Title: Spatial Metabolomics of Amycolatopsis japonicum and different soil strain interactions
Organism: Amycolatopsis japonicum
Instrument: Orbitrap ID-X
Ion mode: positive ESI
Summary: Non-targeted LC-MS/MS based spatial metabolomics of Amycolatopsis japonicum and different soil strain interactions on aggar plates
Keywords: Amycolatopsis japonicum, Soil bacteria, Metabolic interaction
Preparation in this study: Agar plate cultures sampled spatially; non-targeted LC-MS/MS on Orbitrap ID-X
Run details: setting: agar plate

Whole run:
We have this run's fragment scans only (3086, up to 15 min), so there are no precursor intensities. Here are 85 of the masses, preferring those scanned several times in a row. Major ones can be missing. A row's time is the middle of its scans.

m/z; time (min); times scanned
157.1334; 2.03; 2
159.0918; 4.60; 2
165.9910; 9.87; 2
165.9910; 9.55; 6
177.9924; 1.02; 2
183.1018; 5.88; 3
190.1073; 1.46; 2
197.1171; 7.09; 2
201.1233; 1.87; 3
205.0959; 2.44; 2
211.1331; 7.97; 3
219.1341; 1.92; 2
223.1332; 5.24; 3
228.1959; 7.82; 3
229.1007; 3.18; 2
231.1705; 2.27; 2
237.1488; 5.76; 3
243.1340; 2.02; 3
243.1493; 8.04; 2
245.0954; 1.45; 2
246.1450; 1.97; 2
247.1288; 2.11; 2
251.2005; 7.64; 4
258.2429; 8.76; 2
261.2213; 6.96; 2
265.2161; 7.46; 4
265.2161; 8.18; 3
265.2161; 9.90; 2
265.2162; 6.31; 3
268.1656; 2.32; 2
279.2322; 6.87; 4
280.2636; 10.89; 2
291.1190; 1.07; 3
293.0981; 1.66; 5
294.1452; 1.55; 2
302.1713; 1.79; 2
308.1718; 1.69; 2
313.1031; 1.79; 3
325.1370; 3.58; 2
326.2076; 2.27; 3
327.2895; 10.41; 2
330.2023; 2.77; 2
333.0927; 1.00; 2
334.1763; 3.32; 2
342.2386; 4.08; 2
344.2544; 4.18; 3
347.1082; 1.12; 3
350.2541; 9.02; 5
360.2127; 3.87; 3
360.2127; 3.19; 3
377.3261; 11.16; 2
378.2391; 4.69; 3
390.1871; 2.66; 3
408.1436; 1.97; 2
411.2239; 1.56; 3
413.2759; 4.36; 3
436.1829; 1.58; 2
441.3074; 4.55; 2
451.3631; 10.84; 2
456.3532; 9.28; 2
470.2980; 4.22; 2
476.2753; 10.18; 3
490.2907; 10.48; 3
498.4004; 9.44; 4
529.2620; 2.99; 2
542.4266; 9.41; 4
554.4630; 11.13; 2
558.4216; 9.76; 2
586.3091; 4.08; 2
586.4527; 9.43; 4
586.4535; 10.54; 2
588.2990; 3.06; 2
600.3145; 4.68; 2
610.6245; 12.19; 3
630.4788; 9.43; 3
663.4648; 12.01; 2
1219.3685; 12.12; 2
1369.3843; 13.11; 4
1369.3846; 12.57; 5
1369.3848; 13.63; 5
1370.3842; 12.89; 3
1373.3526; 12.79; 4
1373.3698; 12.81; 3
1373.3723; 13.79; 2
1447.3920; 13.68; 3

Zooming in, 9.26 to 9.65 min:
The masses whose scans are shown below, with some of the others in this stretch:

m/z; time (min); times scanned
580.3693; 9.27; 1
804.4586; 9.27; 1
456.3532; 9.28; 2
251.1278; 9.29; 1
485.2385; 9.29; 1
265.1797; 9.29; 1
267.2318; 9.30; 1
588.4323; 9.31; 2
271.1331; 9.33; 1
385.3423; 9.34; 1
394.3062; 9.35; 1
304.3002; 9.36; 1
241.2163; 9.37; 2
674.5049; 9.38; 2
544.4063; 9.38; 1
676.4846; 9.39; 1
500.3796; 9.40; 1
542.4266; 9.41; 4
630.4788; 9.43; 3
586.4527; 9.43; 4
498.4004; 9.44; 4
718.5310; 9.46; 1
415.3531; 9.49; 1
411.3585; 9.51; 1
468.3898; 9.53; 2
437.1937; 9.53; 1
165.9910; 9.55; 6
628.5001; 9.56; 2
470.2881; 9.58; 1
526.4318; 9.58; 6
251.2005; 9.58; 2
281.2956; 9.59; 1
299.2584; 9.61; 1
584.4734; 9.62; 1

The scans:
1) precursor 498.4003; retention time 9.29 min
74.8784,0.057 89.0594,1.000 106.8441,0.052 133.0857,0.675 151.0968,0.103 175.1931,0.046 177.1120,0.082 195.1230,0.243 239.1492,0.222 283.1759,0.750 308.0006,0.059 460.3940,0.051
Ion formula probably C25H56NO8+.
Ranked candidates for C25H52O8 [M+NH4]+: OCCCCCCCCCCCCCOCCOCCOCCOCCOCCOCCO (in silico): 0.09; CCCCCCCCCCCC(O)COCCOCCOCCOCCOCCOCCO (in silico): 0.03; not listed: 0.88
Annotated peaks: 89.0594 C4H9O2+; 133.0857 C6H13O3+; 151.0968 C6H15O4+; 177.1120 C8H17O4+; 195.1230 C8H19O5+; 239.1492 C10H23O6+

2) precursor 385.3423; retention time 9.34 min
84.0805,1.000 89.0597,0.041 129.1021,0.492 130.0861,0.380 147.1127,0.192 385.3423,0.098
Likely Lys-C16:0, CCCCCCCCCCCCCCCC(=O)NC(CCCCN)C(=O)O or a close isomer (C22H44N2O3, [M+H]+). Class: Carboxylic acids and derivatives.
Annotated peaks: 84.0805 C5H10N+; 129.1021 C6H13N2O+; 130.0861 C6H12NO2+; 147.1127 C6H15N2O2+; 385.3423 C22H45N2O3+ precursor

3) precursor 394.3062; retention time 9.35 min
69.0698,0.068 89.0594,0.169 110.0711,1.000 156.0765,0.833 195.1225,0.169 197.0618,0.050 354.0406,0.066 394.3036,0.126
C22H40N3O3+; most likely C22H39N3O3 as [M+H]+. No structure assigned.
Annotated peaks: 69.0698 C5H9+; 110.0711 C5H8N3+; 156.0765 C6H10N3O2+; 394.3036 C22H40N3O3+ precursor

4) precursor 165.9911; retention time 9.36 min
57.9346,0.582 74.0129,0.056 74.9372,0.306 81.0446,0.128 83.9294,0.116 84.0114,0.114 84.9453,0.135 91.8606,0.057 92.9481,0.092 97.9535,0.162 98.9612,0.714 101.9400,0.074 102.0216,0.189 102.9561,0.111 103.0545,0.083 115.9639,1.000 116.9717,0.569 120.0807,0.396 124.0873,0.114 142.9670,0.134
Likely inorganic or metal-containing ion.

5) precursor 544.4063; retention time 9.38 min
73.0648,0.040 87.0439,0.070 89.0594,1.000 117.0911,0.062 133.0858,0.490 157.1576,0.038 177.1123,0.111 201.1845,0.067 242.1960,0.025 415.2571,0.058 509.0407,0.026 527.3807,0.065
Tentatively CCCCCCCCOCCOCCOCCOCCOCCOCCOCCOCCOCCO (C26H54O10, [M+NH4]+). Class: Organooxygen compounds.
Ranked candidates for C26H54O10 [M+NH4]+: CCCCCCCCOCCOCCOCCOCCOCCOCCOCCOCCOCCO: 0.66; CCCCC(CC)COCCOCCOCCOCCOCCOCCOCCOCCOCCO: 0.04; not listed: 0.30
Annotated peaks: 87.0439 C4H7O2+; 89.0594 C4H9O2+; 117.0911 C6H13O2+; 133.0858 C6H13O3+; 177.1123 C8H17O4+; 201.1845 C12H25O2+

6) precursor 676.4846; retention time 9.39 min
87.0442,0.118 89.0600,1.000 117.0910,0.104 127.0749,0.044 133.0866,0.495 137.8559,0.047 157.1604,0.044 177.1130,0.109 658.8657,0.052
Tentatively CCCCCCCCOCCOCCOCCOCCOCCOCCOCCOCCOCCOCCOCCOCCO (C32H66O13, [M+NH4]+).
Ranked candidates for C32H66O13 [M+NH4]+: CCCCCCCCOCCOCCOCCOCCOCCOCCOCCOCCOCCOCCOCCOCCO: 0.69; not listed: 0.31
Annotated peaks: 87.0442 C4H7O2+; 89.0600 C4H9O2+; 117.0910 C6H13O2+; 127.0749 C7H11O2+; 133.0866 C6H13O3+

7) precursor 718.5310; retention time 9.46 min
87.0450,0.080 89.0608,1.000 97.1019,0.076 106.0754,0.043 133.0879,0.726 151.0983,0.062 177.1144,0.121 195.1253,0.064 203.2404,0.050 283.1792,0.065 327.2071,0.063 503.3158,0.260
Ion formula probably C35H76NO13+. A better scan would help confirm this.

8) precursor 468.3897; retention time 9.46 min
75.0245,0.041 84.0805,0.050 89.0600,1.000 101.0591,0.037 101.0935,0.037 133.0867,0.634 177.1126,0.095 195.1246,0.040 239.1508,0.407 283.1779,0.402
C24H54NO7+; most likely C24H50O7 as [M+NH4]+. No structure assigned.

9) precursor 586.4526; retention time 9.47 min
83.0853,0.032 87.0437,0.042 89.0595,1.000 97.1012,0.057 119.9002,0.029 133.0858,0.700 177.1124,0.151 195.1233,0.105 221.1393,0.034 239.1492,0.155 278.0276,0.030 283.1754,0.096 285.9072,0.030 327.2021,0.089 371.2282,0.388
C29H64NO10+; most likely C29H60O10 as [M+NH4]+. No structure assigned.
Annotated peaks: 87.0437 C4H7O2+; 89.0595 C4H9O2+; 97.1012 C7H13+; 133.0858 C6H13O3+; 177.1124 C8H17O4+; 195.1233 C8H19O5+; 239.1492 C10H23O6+; 283.1754 C12H27O7+; 371.2282 C16H35O9+

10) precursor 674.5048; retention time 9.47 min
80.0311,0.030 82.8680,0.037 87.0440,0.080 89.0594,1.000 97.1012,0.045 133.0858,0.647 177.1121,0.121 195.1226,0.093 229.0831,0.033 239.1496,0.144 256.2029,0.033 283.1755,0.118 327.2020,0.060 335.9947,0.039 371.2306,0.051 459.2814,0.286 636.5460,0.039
Ion formula probably C33H72NO12+.
Ranked candidates for C33H68O12 [M+NH4]+: CCCCCCCCCCCOCCOCCOCCOCCOCCOCCOCCOCCOCCOCCOCCO: 0.24; not listed: 0.76
Annotated peaks: 87.0440 C4H7O2+; 89.0594 C4H9O2+; 97.1012 C7H13+; 133.0858 C6H13O3+; 177.1121 C8H17O4+; 195.1226 C8H19O5+; 283.1755 C12H27O7+; 327.2020 C14H31O8+

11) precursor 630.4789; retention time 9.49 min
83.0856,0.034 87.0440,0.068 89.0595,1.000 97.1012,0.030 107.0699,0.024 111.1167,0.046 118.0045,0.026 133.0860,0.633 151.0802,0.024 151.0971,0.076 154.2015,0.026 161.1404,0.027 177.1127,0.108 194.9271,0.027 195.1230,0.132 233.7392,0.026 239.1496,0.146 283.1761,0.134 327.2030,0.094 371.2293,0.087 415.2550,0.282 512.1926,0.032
C31H68NO11+; most likely C31H64O11 as [M+NH4]+. No structure assigned.
Ranked candidates for C31H64O11 [M+NH4]+: CCCCCCCCCCCOCCOCCOCCOCCOCCOCCOCCOCCOCCOCCO: 0.35; CCCCCC(CCCCC)OCCOCCOCCOCCOCCOCCOCCOCCOCCOCCO: 0.07; not listed: 0.58
Annotated peaks: 87.0440 C4H7O2+; 89.0595 C4H9O2+; 111.1167 C8H15+; 133.0860 C6H13O3+; 151.0971 C6H15O4+; 177.1127 C8H17O4+; 195.1230 C8H19O5+

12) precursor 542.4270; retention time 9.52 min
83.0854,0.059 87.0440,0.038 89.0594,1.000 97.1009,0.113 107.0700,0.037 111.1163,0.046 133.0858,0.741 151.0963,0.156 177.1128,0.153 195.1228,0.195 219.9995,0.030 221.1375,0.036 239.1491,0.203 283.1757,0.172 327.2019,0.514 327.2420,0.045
C27H60NO9+; most likely C27H56O9 as [M+NH4]+. No structure assigned.
Ranked candidates for C27H56O9 [M+NH4]+: CCCCCCCCCCCOCCOCCOCCOCCOCCOCCOCCOCCO: 0.14; not listed: 0.86
Annotated peaks: 83.0854 C6H11+; 89.0594 C4H9O2+; 97.1009 C7H13+; 111.1163 C8H15+; 133.0858 C6H13O3+; 151.0963 C6H15O4+; 177.1128 C8H17O4+; 195.1228 C8H19O5+; 239.1491 C10H23O6+; 283.1757 C12H27O7+; 327.2019 C14H31O8+

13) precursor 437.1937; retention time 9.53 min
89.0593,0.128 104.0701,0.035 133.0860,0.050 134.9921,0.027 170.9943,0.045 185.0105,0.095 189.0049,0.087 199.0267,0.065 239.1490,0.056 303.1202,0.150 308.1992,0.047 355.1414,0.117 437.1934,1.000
Ion formula probably C24H30NaO6+. A better scan would help confirm this.

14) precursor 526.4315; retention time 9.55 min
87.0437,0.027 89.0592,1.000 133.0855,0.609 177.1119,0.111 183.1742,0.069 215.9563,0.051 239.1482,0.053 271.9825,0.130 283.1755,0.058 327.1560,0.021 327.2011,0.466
C27H60NO8+; most likely C27H56O8 as [M+NH4]+. No structure assigned. Class: Organooxygen compounds.
Ranked candidates for C27H56O8 [M+NH4]+: CCCCCCCCCCCCCOCCOCCOCCOCCOCCOCCOCCO: 0.18; CCCCCCCCCCCC(C)OCCOCCOCCOCCOCCOCCOCCO (in silico): 0.06; not listed: 0.76
Annotated peaks: 183.1742 C12H23O+; 239.1482 C10H23O6+; 283.1755 C12H27O7+; 327.2011 C14H31O8+ loss of C13H29N

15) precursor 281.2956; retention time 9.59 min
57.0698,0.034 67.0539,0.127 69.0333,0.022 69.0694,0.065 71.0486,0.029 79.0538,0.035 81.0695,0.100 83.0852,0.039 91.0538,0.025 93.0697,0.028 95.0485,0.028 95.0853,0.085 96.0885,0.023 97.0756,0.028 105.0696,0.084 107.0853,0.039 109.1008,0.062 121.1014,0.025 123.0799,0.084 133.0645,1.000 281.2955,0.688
Small ions: 109.1008 C8H13+, 95.0853 C7H11+, 81.0695 C6H9+, 69.0694 C5H9+, 67.0539 C5H7+.

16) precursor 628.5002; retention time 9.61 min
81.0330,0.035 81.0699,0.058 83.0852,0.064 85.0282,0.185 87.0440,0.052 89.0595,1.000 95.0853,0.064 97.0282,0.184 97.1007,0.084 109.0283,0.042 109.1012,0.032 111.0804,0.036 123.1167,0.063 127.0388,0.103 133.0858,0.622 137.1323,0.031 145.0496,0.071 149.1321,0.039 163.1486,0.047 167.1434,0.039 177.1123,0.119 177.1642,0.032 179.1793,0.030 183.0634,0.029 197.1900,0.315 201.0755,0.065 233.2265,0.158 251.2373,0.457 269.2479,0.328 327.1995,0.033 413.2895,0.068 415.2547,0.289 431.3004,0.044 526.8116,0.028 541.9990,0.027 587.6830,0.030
Ion formula probably C32H70NO10+.
Ranked candidates for C32H66O10 [M+NH4]+: CCCCCCCCCCCCCCOCCOCCOCCOCCOCCOCCOCCOCCOCCO: 0.31; not listed: 0.69
Annotated peaks: 81.0699 C6H9+; 83.0852 C6H11+; 85.0282 C4H5O2+; 87.0440 C4H7O2+; 89.0595 C4H9O2+; 95.0853 C7H11+; 97.0282 C5H5O2+; 97.1007 C7H13+; 109.0283 C6H5O2+; 123.1167 C9H15+; 127.0388 C6H7O3+; 133.0858 C6H13O3+; 145.0496 C6H9O4+; 163.1486 C12H19+; 177.1123 C8H17O4+; 197.1900 C13H25O+; 201.0755 C9H13O5+; 233.2265 C17H29+; 251.2373 C17H31O+; 269.2479 C17H33O2+

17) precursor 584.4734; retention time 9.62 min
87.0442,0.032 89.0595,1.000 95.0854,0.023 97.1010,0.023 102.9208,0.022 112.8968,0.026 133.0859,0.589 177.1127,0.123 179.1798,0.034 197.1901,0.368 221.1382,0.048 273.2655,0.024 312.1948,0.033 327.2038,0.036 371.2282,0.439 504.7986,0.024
Tentatively CCCCCCCCCCCCCCOCCOCCOCCOCCOCCOCCOCCOCCO or a related isomer (C30H62O9, [M+NH4]+).
Annotated peaks: 89.0595 C4H9O2+; 133.0859 C6H13O3+; 177.1127 C8H17O4+; 197.1901 C13H25O+; 221.1382 C10H21O5+; 371.2282 C16H35O9+

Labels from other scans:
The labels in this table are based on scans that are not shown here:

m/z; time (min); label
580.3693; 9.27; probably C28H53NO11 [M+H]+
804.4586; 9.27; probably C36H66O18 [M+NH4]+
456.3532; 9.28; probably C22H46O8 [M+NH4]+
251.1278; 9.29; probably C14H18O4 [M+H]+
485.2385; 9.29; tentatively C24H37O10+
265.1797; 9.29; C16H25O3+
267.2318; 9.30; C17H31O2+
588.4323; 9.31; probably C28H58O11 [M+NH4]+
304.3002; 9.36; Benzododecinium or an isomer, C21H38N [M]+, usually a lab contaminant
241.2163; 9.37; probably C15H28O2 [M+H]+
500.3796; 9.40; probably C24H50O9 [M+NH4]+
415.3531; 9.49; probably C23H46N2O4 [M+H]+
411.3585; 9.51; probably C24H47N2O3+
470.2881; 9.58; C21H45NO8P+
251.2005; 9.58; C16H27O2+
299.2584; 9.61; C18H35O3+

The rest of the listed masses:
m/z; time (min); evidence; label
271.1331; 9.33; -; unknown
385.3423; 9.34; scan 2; likely Lys-C16:0 or an isomer, C22H44N2O3 [M+H]+
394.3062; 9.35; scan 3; probably C22H39N3O3 [M+H]+
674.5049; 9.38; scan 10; tentatively C33H72NO12+, in a PEG-type series, so probably a contaminant
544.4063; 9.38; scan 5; tentatively CCCCCCCCOCCOCCOCCOCCOCCOCCOCCOCCOCCO, C26H54O10 [M+NH4]+, usually a lab contaminant
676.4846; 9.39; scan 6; tentatively CCCCCCCCOCCOCCOCCOCCOCCOCCOCCOCCOCCOCCOCCOCCO, C32H66O13 [M+NH4]+, usually a lab contaminant
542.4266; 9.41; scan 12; probably C27H56O9 [M+NH4]+, in a PEG-type series, so probably a contaminant
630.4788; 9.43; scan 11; probably C31H64O11 [M+NH4]+, in a PEG-type series, so probably a contaminant
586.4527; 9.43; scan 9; probably C29H60O10 [M+NH4]+, in a PEG-type series, so probably a contaminant
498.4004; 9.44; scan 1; tentatively C25H56NO8+, in a PEG-type series, so probably a contaminant
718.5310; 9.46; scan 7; tentatively C35H76NO13+, in a PEG-type series, so probably a contaminant
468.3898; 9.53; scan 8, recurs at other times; probably C24H50O7 [M+NH4]+ (perhaps background, or a peak's tail)
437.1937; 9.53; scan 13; tentatively C24H30NaO6+
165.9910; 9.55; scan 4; probably an inorganic or metal-containing ion
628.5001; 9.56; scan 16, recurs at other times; tentatively C32H70NO10+ (perhaps background, or a peak's tail)
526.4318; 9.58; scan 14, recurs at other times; probably C27H56O8 [M+NH4]+ (perhaps background, or a peak's tail)
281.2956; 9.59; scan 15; unknown
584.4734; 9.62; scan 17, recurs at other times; tentatively CCCCCCCCCCCCCCOCCOCCOCCOCCOCCOCCOCCOCCO or an isomer, C30H62O9 [M+NH4]+, usually a lab contaminant (perhaps background, or a peak's tail)